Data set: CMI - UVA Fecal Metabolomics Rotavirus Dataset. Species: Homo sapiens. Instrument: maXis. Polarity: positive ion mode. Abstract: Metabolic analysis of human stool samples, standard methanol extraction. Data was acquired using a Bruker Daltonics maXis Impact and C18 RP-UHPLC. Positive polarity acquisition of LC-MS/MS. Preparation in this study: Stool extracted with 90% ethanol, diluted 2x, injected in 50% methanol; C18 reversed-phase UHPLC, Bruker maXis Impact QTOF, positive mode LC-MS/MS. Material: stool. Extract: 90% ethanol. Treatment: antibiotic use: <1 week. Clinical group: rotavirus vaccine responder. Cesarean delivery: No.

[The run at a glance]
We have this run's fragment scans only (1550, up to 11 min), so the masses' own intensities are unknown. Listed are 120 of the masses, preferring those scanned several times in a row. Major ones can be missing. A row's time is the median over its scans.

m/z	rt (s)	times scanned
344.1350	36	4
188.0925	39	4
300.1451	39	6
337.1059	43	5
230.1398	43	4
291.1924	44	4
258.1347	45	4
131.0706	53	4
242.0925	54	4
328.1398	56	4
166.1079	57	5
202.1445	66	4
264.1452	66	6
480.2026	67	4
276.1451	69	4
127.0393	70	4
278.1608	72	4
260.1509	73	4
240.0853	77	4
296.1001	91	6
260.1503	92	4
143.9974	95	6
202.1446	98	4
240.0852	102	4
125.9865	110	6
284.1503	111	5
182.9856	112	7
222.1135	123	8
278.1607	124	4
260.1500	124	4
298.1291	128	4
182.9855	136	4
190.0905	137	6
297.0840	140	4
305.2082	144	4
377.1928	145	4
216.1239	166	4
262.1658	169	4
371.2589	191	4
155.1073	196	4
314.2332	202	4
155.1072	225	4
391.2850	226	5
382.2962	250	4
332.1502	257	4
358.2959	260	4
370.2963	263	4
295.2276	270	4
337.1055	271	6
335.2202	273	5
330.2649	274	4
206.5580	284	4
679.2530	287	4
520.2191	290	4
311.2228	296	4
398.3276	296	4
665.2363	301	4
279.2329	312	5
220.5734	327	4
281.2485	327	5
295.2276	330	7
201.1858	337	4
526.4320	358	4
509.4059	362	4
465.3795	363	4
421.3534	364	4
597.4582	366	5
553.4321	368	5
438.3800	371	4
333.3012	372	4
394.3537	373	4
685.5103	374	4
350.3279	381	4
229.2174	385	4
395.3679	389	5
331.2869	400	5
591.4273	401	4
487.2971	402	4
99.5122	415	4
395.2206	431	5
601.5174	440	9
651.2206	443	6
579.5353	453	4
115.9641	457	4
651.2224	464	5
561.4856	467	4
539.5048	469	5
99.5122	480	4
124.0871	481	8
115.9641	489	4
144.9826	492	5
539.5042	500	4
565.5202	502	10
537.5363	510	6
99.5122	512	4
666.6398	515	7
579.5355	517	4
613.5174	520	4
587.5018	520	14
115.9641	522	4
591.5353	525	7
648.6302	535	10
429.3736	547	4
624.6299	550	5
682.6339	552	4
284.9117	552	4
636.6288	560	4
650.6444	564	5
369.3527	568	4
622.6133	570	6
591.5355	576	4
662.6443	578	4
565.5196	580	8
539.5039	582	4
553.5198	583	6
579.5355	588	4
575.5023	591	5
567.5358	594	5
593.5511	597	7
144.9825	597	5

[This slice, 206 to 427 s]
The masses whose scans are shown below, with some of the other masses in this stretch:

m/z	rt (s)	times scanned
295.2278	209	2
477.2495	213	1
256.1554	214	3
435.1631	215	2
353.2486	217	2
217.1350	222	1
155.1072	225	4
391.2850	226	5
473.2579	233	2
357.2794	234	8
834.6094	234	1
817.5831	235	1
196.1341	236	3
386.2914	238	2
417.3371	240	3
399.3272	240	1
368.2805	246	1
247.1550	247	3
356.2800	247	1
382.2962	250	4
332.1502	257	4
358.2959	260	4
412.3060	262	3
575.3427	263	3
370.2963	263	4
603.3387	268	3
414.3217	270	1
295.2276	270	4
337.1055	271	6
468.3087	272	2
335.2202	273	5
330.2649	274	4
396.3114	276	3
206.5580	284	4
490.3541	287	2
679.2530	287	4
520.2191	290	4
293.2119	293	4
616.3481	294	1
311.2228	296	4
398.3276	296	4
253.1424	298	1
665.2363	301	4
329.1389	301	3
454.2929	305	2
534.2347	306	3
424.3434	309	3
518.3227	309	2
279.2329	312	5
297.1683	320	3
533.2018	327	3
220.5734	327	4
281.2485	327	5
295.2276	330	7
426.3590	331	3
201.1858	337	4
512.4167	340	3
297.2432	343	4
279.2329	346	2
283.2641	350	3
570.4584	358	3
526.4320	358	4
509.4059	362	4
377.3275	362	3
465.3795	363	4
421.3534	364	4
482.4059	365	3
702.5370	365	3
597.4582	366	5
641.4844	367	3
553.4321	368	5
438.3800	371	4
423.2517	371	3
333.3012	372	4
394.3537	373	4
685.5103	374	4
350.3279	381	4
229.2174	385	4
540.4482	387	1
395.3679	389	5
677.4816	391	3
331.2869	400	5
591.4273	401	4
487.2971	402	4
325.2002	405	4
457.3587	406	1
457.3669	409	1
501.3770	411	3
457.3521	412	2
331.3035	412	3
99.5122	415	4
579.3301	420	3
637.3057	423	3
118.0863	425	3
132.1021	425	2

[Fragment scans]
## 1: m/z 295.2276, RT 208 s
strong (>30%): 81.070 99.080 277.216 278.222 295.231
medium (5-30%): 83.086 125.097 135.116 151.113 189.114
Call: Ion formula C18H31O3+; adduct and structure open.
Peaks: 81.070 C6H9+; 83.086 C6H11+; 99.080 C6H11O+; 125.097 C8H13O+; 135.116 C10H15+; 151.113 C10H15O+; 277.216 C18H29O2+ (H2O lost); 295.231 precursor

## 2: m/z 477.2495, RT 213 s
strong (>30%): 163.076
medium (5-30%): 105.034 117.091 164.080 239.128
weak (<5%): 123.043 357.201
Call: Ion formula C26H37O8+; adduct and structure open. Likely class: Benzene and substituted derivatives.
Peaks: 105.034 C7H5O+; 117.091 C6H13O2+; 163.076 C10H11O2+; 239.128 C13H19O4+

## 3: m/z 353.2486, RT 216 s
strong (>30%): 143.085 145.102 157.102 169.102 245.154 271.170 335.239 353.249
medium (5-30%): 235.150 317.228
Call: Ion formula C24H33O2+; adduct and structure open. Likely class: Steroids and steroid derivatives.
Peaks: 143.085 C11H11+; 145.102 C11H13+; 157.102 C12H13+; 169.102 C13H13+; 235.150 C18H19+; 245.154 C16H21O2+; 271.170 C18H23O2+ (C6H10 lost); 317.228 C24H29+ (2 H2O lost); 335.239 C24H31O+ (H2O lost); 353.249 precursor

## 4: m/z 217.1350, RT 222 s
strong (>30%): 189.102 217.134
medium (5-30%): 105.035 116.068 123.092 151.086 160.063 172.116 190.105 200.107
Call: Formula candidates: C13H17N2O+ 0.89. Top candidate: [M+H]+ of C13H16N2O. Under C13H17N2O+: assigned product ions: 200.107 C13H14NO+, 189.102 C11H13N2O+, 151.086 C8H11N2O+, 123.092 C7H11N2+. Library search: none.

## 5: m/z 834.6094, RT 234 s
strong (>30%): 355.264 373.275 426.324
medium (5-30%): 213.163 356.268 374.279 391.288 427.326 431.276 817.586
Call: Ion formula C48H84NO10+; adduct and structure open. Likely class: Steroids and steroid derivatives.
Peaks: 213.163 C16H21+; 355.264 C24H35O2+; 373.275 C24H37O3+; 426.324 C24H44NO5+; 431.276 C33H35+; 817.586 C48H81O10+ (NH3 lost)

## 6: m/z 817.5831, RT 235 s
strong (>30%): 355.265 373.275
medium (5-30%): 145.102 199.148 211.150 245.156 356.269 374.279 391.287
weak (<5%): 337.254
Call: Ion formula C48H81O10+; adduct and structure open.
Peaks: 145.102 C11H13+; 199.148 C15H19+; 337.254 C24H33O+; 355.265 C24H35O2+; 373.275 C24H37O3+; 391.287 C24H39O4+

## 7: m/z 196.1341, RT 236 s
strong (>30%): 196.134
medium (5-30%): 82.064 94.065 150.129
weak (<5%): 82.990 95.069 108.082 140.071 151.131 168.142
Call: Ion formula C11H18NO2+; adduct and structure open.
Peaks: 82.064 C5H8N+; 94.065 C6H8N+; 140.071 C7H10NO2+ (C4H8 lost); 150.129 C10H16N+ (CH2O2 lost); 196.134 precursor

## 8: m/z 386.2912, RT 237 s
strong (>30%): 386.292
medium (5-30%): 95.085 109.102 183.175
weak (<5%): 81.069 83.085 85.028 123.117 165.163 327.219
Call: Ion formula C21H40NO5+; adduct and structure open.
Peaks: 81.069 C6H9+; 83.085 C6H11+; 85.028 C4H5O2+; 95.085 C7H11+; 109.102 C8H13+; 123.117 C9H15+; 165.163 C12H21+; 183.175 C12H23O+; 386.292 precursor

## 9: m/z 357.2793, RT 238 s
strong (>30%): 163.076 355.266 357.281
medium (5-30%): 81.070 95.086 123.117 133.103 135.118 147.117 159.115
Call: Ion formula C24H37O2+; adduct and structure open.
Peaks: 81.070 C6H9+; 95.086 C7H11+; 123.117 C9H15+; 135.118 C10H15+; 147.117 C11H15+; 163.076 C10H11O2+; 357.281 precursor

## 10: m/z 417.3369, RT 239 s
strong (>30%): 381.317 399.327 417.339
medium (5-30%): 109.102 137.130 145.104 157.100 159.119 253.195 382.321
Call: Ion formula C27H45O3+; adduct and structure open. Likely class: Steroids and steroid derivatives.
Chance of each structure: Secalciferol, C=C1CCC(O)CC1=CC=C1CCCC2(C)C1CCC2C(C)CCC(O)C(C)(C)O as [M+H]+ 21%; Calcitriol, C=C1C(=CC=C2CCCC3(C)C2CCC3C(C)CCCC(C)(C)O)CC(O)CC1O as [M+H]+ 13%; Tacalcitol, C=C1C(=CC=C2CCCC3(C)C2CCC3C(C)CCC(O)C(C)C)CC(O)CC1O as [M+H]+ 8%; 5beta-Bufol, CC(CCCC(C)(O)CO)C1CCC2C3C(O)CC4CC(O)CCC4(C)C3CC(O)C12C as [M+H-2H2O]+ 4%; none of these 54%
Peaks: 109.102 C8H13+; 381.317 C27H41O+ (2 H2O lost); 399.327 C27H43O2+ (H2O lost); 417.339 precursor

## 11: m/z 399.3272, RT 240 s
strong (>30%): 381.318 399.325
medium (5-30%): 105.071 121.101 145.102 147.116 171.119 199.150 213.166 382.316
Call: Ion formula C27H43O2+; adduct and structure open. Likely class: Steroids and steroid derivatives.
Chance of each structure for C27H46O4 [M+H-2H2O]+: 3alpha,7alpha,12alpha-trihydroxy-5beta-cholestan-26-al, CC(C=O)CCCC(C)C1CCC2C3C(O)CC4CC(O)CCC4(C)C3CC(O)C12C 17%; none of these 83%
Peaks: 105.071 C8H9+; 121.101 C9H13+; 145.102 C11H13+; 147.116 C11H15+; 381.318 C27H41O+ (H2O lost); 399.325 precursor

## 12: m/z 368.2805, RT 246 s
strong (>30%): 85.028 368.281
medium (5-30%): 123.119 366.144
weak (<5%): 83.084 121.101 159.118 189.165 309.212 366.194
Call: Ion formula C21H38NO4+; adduct and structure open. Likely class: Fatty Acyls.
Peaks: 85.028 C4H5O2+; 121.101 C9H13+; 189.165 C14H21+; 368.281 precursor

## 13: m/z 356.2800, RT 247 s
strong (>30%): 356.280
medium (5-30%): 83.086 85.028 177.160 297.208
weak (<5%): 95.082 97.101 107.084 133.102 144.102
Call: acylcarnitine; CAR 13:1; C20H37NO4; [M+H]+.
Peaks: 83.086 C6H11+; 85.028 C4H5O2+; 97.101 C7H13+; 133.102 C10H13+; 144.102 C7H14NO2+; 297.208 C17H29O4+ (C3H9N lost); 356.280 precursor

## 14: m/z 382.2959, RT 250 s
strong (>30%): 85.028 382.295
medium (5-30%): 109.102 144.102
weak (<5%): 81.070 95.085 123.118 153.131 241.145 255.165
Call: Ion formula C22H40NO4+; adduct and structure open.
Peaks: 81.070 C6H9+; 85.028 C4H5O2+; 109.102 C8H13+; 123.118 C9H15+; 144.102 C7H14NO2+; 241.145 C13H21O4+; 382.295 precursor

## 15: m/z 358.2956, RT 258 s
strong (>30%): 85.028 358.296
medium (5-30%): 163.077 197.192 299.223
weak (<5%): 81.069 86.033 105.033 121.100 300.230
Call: Ion formula C20H40NO4+; adduct and structure open. Likely class: Fatty Acyls.
Peaks: 85.028 C4H5O2+; 105.033 C7H5O+; 163.077 C10H11O2+; 299.223 C17H31O4+ (C3H9N lost); 358.296 precursor

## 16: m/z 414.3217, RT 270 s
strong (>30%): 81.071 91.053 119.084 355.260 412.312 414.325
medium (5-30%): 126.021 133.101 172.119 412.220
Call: Small ions: 172.119 C6H14N5O+, 133.101 C10H13+. Formula: undetermined. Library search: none.

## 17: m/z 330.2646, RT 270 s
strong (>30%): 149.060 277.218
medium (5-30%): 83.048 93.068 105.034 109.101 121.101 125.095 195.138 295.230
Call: Ion formula C18H36NO4+; adduct and structure open.
Peaks: 105.034 C7H5O+; 109.101 C8H13+; 121.101 C9H13+; 125.095 C8H13O+; 149.060 C9H9O2+; 277.218 C18H29O2+ (2 H2O + NH3 lost)

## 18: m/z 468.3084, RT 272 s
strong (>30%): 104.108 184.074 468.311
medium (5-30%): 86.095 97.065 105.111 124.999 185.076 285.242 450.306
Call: Lipid: LPC 14:0 (C22H46NO7P, [M+H]+).
Peaks: 97.065 C6H9O+; 104.108 C5H14NO+; 124.999 C2H6O4P+; 184.074 C5H15NO4P+; 285.242 C17H33O3+; 468.311 precursor

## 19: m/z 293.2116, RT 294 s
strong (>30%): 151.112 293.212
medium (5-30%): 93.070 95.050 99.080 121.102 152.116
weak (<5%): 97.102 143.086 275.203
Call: Ion formula C18H29O3+; adduct and structure open.
Chance of each structure for C18H28O3 [M+H]+: 12,13(S)-EOTrE, CCC=CCC1OC1=CC=CCCCCCCCC(=O)O 15%; Mueggelone, CCC=CCC1OC1C=CC1CCCCCCCC(=O)O1 5%; none of these 80%
Peaks: 93.070 C7H9+; 95.050 C6H7O+; 97.102 C7H13+; 121.102 C9H13+; 143.086 C11H11+; 151.112 C10H15O+; 293.212 precursor

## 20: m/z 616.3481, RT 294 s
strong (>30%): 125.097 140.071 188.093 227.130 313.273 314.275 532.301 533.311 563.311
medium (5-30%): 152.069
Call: Ion C27H55NO12P+, likely [M+H]+ of C27H54NO12P; structure open. Likely class: Glycerophospholipids. This scan alone may not settle the call.
Chance of each structure for C27H54NO12P [M+H]+: CCCCCCCCCCCCCCCC(=O)OCC(O)COP(=O)(O)OCCNCC1(O)OCC(O)C(O)C1O 28%; CCCCCCCCCCCCCCCC(=O)OC(CO)COP(=O)(O)OCCNCC1(O)OCC(O)C(O)C1O 9%; none of these 63%
Peaks: 125.097 C8H13O+; 140.071 C7H10NO2+; 188.093 C8H14NO4+; 227.130 C15H17NO+•; 313.273 C19H37O3+; 533.311 C23H50O11P+ (C4H5NO lost)

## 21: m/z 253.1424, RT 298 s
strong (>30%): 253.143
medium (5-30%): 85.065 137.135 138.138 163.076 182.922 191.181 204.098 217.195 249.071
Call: Ion formula probably C12H22NaO4+. This scan alone may not settle the call.

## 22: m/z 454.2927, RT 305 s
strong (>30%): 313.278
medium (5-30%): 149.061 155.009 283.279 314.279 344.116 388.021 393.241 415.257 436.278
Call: Ion formula C21H45NO7P+; adduct and structure open. Much of the strong signal is not assigned to this ion.

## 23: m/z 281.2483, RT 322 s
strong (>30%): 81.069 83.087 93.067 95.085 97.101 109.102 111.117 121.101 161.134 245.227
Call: Ion formula C18H33O2+; adduct and structure open.
Peaks: 81.069 C6H9+; 95.085 C7H11+; 97.101 C7H13+; 109.102 C8H13+; 111.117 C8H15+; 121.101 C9H13+; 245.227 C18H29+ (2 H2O lost)

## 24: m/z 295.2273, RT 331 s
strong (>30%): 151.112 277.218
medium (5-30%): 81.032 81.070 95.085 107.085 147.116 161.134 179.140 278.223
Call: Ion formula C18H31O3+; adduct and structure open.
Peaks: 81.070 C6H9+; 147.116 C11H15+; 151.112 C10H15O+; 161.134 C12H17+; 277.218 C18H29O2+ (H2O lost)

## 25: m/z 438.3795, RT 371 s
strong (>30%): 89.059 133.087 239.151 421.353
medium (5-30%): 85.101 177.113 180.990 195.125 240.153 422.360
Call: Ion C23H52NO6+, likely [M+NH4]+ of C23H48O6; structure open.
Peaks: 85.101 C6H13+; 239.151 C10H23O6+; 421.353 C23H49O6+ (NH3 lost)

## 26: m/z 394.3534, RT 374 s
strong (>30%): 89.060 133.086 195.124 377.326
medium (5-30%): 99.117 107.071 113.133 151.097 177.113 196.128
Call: Ion C21H48NO5+, likely [M+NH4]+ of C21H44O5; structure open. Likely class: Organooxygen compounds.
Chance of each structure for C21H44O5 [M+NH4]+: 2-[2-[2-(2-tridecoxyethoxy)ethoxy]ethoxy]ethanol, CCCCCCCCCCCCCOCCOCCOCCOCCO 26%; 2-[2-[2-[2-(11-methyldodecoxy)ethoxy]ethoxy]ethoxy]ethanol, CC(C)CCCCCCCCCCOCCOCCOCCOCCO 3%; none of these 71%
Peaks: 99.117 C7H15+; 107.071 C4H11O3+; 113.133 C8H17+; 151.097 C6H15O4+; 195.124 C8H19O5+; 377.326 C21H45O5+ (NH3 lost)

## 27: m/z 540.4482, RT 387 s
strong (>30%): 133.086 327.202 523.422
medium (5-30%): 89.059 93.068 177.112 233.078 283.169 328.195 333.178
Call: Ion C28H62NO8+, likely [M+NH4]+ of C28H58O8; structure open.
Chance of each structure for C28H58O8 [M+NH4]+: CCCCCCCCCCCCCCOCCOCCOCCOCCOCCOCCOCCO 38%; CCCCCCCOCCOCCOCCOCCOCCOCCOCCOCCCCCCC 6%; CCCCCCCCOCCOCCOCCOCCOCCOCCOCCOCCCCCC 4%; CCCCCCCCCCOCCOCCOCCOCCOCCOCCOCCOCCCC 4%; none of these 48%
Peaks: 327.202 C14H31O8+; 523.422 C28H59O8+ (NH3 lost)

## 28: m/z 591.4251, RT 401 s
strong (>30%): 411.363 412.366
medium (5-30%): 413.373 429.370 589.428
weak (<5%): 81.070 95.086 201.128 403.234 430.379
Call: Ion C35H59O7+, likely [M+H]+ of C35H58O7; structure open.
Chance of each structure for C35H58O7 [M+H]+: CCC(CCC(C)C1CCC2C3C(=O)C=C4CC(OC5OC(CO)C(O)C(O)C5O)CCC4(C)C3CCC12C)C(C)C 47%; none of these 53%
Peaks: 411.363 C29H47O+

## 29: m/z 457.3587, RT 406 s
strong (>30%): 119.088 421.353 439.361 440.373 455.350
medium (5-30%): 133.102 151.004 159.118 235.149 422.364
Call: Small ions: 133.102 C10H13+. Formula: undetermined. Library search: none.

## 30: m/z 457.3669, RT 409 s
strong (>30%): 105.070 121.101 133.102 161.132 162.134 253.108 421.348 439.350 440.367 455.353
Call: Ion formula probably C30H49O3+.

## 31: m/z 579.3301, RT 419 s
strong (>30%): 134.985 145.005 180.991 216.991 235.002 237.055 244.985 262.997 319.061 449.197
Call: Ion formula probably C28H52O10P+.
Peaks: 134.985 C3H4O4P+; 145.005 C5H6O3P+; 180.991 C4H6O6P+; 216.991 C7H6O6P+; 237.055 C15H9O3+; 244.985 C8H6O7P+; 449.197 C20H34O9P+

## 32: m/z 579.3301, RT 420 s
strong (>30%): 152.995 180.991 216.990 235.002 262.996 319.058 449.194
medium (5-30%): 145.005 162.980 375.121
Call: Ion formula probably C28H52O10P+.
Peaks: 145.005 C5H6O3P+; 152.995 C3H6O5P+; 162.980 C4H4O5P+; 180.991 C4H6O6P+; 216.990 C7H6O6P+; 262.996 C8H8O8P+; 449.194 C20H34O9P+

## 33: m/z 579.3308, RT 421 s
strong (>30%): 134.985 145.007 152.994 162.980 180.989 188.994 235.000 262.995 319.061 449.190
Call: Ion formula probably C28H52O10P+.
Peaks: 134.985 C3H4O4P+; 152.994 C3H6O5P+; 162.980 C4H4O5P+; 180.989 C4H6O6P+; 188.994 C6H6O5P+; 235.000 C7H8O7P+; 262.995 C8H8O8P+

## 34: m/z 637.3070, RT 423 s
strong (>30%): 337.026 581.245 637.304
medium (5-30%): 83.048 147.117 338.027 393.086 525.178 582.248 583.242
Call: Ion formula probably C33H51O8P2+.
Chance of each structure for C33H50O8P2 [M+H]+: CC(C)(C)c1ccc(OP2(=O)OCC3(CO2)COP(=O)(Oc2ccc(C(C)(C)C)cc2C(C)(C)C)OC3)c(C(C)(C)C)c1 47%; none of these 53%
Peaks: 147.117 C11H15+; 393.086 C15H23O8P2+; 581.245 C29H43O8P2+ (C4H8 lost); 637.304 precursor

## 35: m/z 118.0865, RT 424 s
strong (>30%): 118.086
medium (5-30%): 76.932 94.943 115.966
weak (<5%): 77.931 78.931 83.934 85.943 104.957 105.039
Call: Ion formula C5H12NO2+; adduct and structure open.

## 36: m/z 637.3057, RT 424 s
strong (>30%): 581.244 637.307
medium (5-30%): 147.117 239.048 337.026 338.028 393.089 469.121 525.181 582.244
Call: Ion formula probably C33H51O8P2+.
Chance of each structure for C33H50O8P2 [M+H]+: CC(C)(C)c1ccc(OP2(=O)OCC3(CO2)COP(=O)(Oc2ccc(C(C)(C)C)cc2C(C)(C)C)OC3)c(C(C)(C)C)c1 47%; none of these 53%
Peaks: 147.117 C11H15+; 239.048 C11H12O4P+; 393.089 C15H23O8P2+; 469.121 C21H27O8P2+; 525.181 C25H35O8P2+; 581.244 C29H43O8P2+ (C4H8 lost); 637.307 precursor

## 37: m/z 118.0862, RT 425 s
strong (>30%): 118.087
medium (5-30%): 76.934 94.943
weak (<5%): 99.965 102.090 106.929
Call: Ion formula probably C5H12NO2+.

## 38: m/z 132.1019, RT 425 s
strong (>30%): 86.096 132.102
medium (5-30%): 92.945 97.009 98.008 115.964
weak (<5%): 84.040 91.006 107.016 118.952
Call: [M+H]+ of C6H13NO2; a weak lead is Leucine, CC(C)CC(N)C(=O)O or something close to it. Likely class: Carboxylic acids and derivatives.
Peaks: 86.096 C5H12N+ (CH2O2 lost); 132.102 precursor

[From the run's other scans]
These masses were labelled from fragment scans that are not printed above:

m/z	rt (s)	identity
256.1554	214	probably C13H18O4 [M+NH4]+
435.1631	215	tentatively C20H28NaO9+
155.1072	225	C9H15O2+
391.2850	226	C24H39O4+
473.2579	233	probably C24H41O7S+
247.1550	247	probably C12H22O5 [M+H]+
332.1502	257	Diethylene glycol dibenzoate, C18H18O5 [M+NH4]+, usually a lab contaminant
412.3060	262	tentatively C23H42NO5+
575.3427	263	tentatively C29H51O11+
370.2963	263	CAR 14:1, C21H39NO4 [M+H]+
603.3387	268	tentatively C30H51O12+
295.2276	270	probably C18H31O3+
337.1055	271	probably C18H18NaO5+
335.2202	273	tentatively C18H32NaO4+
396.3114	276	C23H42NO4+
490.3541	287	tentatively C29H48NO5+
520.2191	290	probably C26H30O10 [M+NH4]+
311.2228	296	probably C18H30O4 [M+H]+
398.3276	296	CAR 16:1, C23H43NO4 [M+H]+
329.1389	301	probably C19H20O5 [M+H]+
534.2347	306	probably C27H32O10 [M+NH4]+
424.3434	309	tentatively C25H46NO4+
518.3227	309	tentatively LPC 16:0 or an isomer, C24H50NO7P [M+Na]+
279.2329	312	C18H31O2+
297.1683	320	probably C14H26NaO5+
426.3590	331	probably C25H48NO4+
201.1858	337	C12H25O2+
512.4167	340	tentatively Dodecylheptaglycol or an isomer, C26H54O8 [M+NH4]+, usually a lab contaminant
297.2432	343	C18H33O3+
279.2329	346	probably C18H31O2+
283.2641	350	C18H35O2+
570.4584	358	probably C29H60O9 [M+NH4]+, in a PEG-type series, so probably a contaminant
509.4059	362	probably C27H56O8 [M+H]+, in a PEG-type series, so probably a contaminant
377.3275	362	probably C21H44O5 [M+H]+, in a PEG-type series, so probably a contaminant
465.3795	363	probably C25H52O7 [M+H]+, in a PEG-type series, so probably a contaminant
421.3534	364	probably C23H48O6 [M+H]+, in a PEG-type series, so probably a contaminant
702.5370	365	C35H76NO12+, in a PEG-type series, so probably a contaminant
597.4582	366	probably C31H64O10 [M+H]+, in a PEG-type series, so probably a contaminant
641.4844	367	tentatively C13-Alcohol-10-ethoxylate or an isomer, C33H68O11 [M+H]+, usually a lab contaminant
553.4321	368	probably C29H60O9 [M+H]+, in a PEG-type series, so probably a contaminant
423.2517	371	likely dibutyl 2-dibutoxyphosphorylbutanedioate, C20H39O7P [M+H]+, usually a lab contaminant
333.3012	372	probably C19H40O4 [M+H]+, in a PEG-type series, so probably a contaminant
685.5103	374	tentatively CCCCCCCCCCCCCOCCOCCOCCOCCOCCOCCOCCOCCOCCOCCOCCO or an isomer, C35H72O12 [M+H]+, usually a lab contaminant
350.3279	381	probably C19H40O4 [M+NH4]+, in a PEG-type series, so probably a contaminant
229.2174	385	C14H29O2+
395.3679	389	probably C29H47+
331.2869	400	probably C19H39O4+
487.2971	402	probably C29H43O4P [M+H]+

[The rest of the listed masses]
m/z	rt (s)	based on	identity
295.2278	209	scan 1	C18H31O3+
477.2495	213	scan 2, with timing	probably [2M+H]+ of the molecule that gives 256.1554 (C13H18O4)
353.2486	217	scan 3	C24H33O2+
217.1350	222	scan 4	no label
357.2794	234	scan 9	C24H37O2+
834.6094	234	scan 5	C48H84NO10+
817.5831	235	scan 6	C48H81O10+
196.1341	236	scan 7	C11H18NO2+
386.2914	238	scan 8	C21H40NO5+
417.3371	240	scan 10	C27H45O3+
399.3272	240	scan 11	C27H43O2+
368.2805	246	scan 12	C21H38NO4+
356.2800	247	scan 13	CAR 13:1, C20H37NO4 [M+H]+
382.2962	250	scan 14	C22H40NO4+
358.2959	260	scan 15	C20H40NO4+
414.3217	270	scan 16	no label
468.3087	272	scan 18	LPC 14:0, C22H46NO7P [M+H]+
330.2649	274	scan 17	C18H36NO4+
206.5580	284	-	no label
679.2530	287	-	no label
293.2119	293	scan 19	C18H29O3+
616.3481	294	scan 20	probably C27H54NO12P [M+H]+
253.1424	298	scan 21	tentatively C12H22NaO4+
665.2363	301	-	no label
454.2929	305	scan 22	probably C21H45NO7P+ (the spectrum may be mixed)
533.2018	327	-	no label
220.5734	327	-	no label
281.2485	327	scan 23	C18H33O2+
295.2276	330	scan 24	C18H31O3+
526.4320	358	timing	probably [M+NH4]+ of the molecule that gives 509.4059 (C27H56O8), in a PEG-type series, so probably a contaminant
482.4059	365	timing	probably [M+NH4]+ of the molecule that gives 465.3795 (C25H52O7), in a PEG-type series, so probably a contaminant
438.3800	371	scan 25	probably C23H48O6 [M+NH4]+, in a PEG-type series, so probably a contaminant
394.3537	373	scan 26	probably C21H44O5 [M+NH4]+, in a PEG-type series, so probably a contaminant
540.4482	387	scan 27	probably C28H58O8 [M+NH4]+
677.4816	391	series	likely an ethoxylated polymer, in a series 44.026 Da apart in neutral mass
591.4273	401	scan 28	probably C35H58O7 [M+H]+
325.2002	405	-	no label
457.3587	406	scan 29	no label
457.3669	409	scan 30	tentatively C30H49O3+
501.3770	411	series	likely an ethoxylated polymer, in a series 44.026 Da apart in neutral mass
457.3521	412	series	likely an ethoxylated polymer, in a series 44.026 Da apart in neutral mass
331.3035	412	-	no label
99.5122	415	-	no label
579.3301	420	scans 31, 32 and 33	tentatively C28H52O10P+
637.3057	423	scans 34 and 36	tentatively C33H51O8P2+
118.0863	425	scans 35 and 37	probably C5H12NO2+
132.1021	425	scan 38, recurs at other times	tentatively Leucine or an isomer, C6H13NO2 [M+H]+ (perhaps background, or a peak's tail)

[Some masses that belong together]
- At 214 s, 2 masses probably come from one molecule, C13H18O4: 256.1554 [M+NH4]+ and 477.2495 [2M+H]+.
- At 362 s, 2 masses probably come from one molecule, C27H56O8, in a PEG-type series, so probably a contaminant: 509.4059 [M+H]+ and 526.4320 [M+NH4]+.
- At 363 s, 2 masses probably come from one molecule, C25H52O7, in a PEG-type series, so probably a contaminant: 465.3795 [M+H]+ and 482.4059 [M+NH4]+.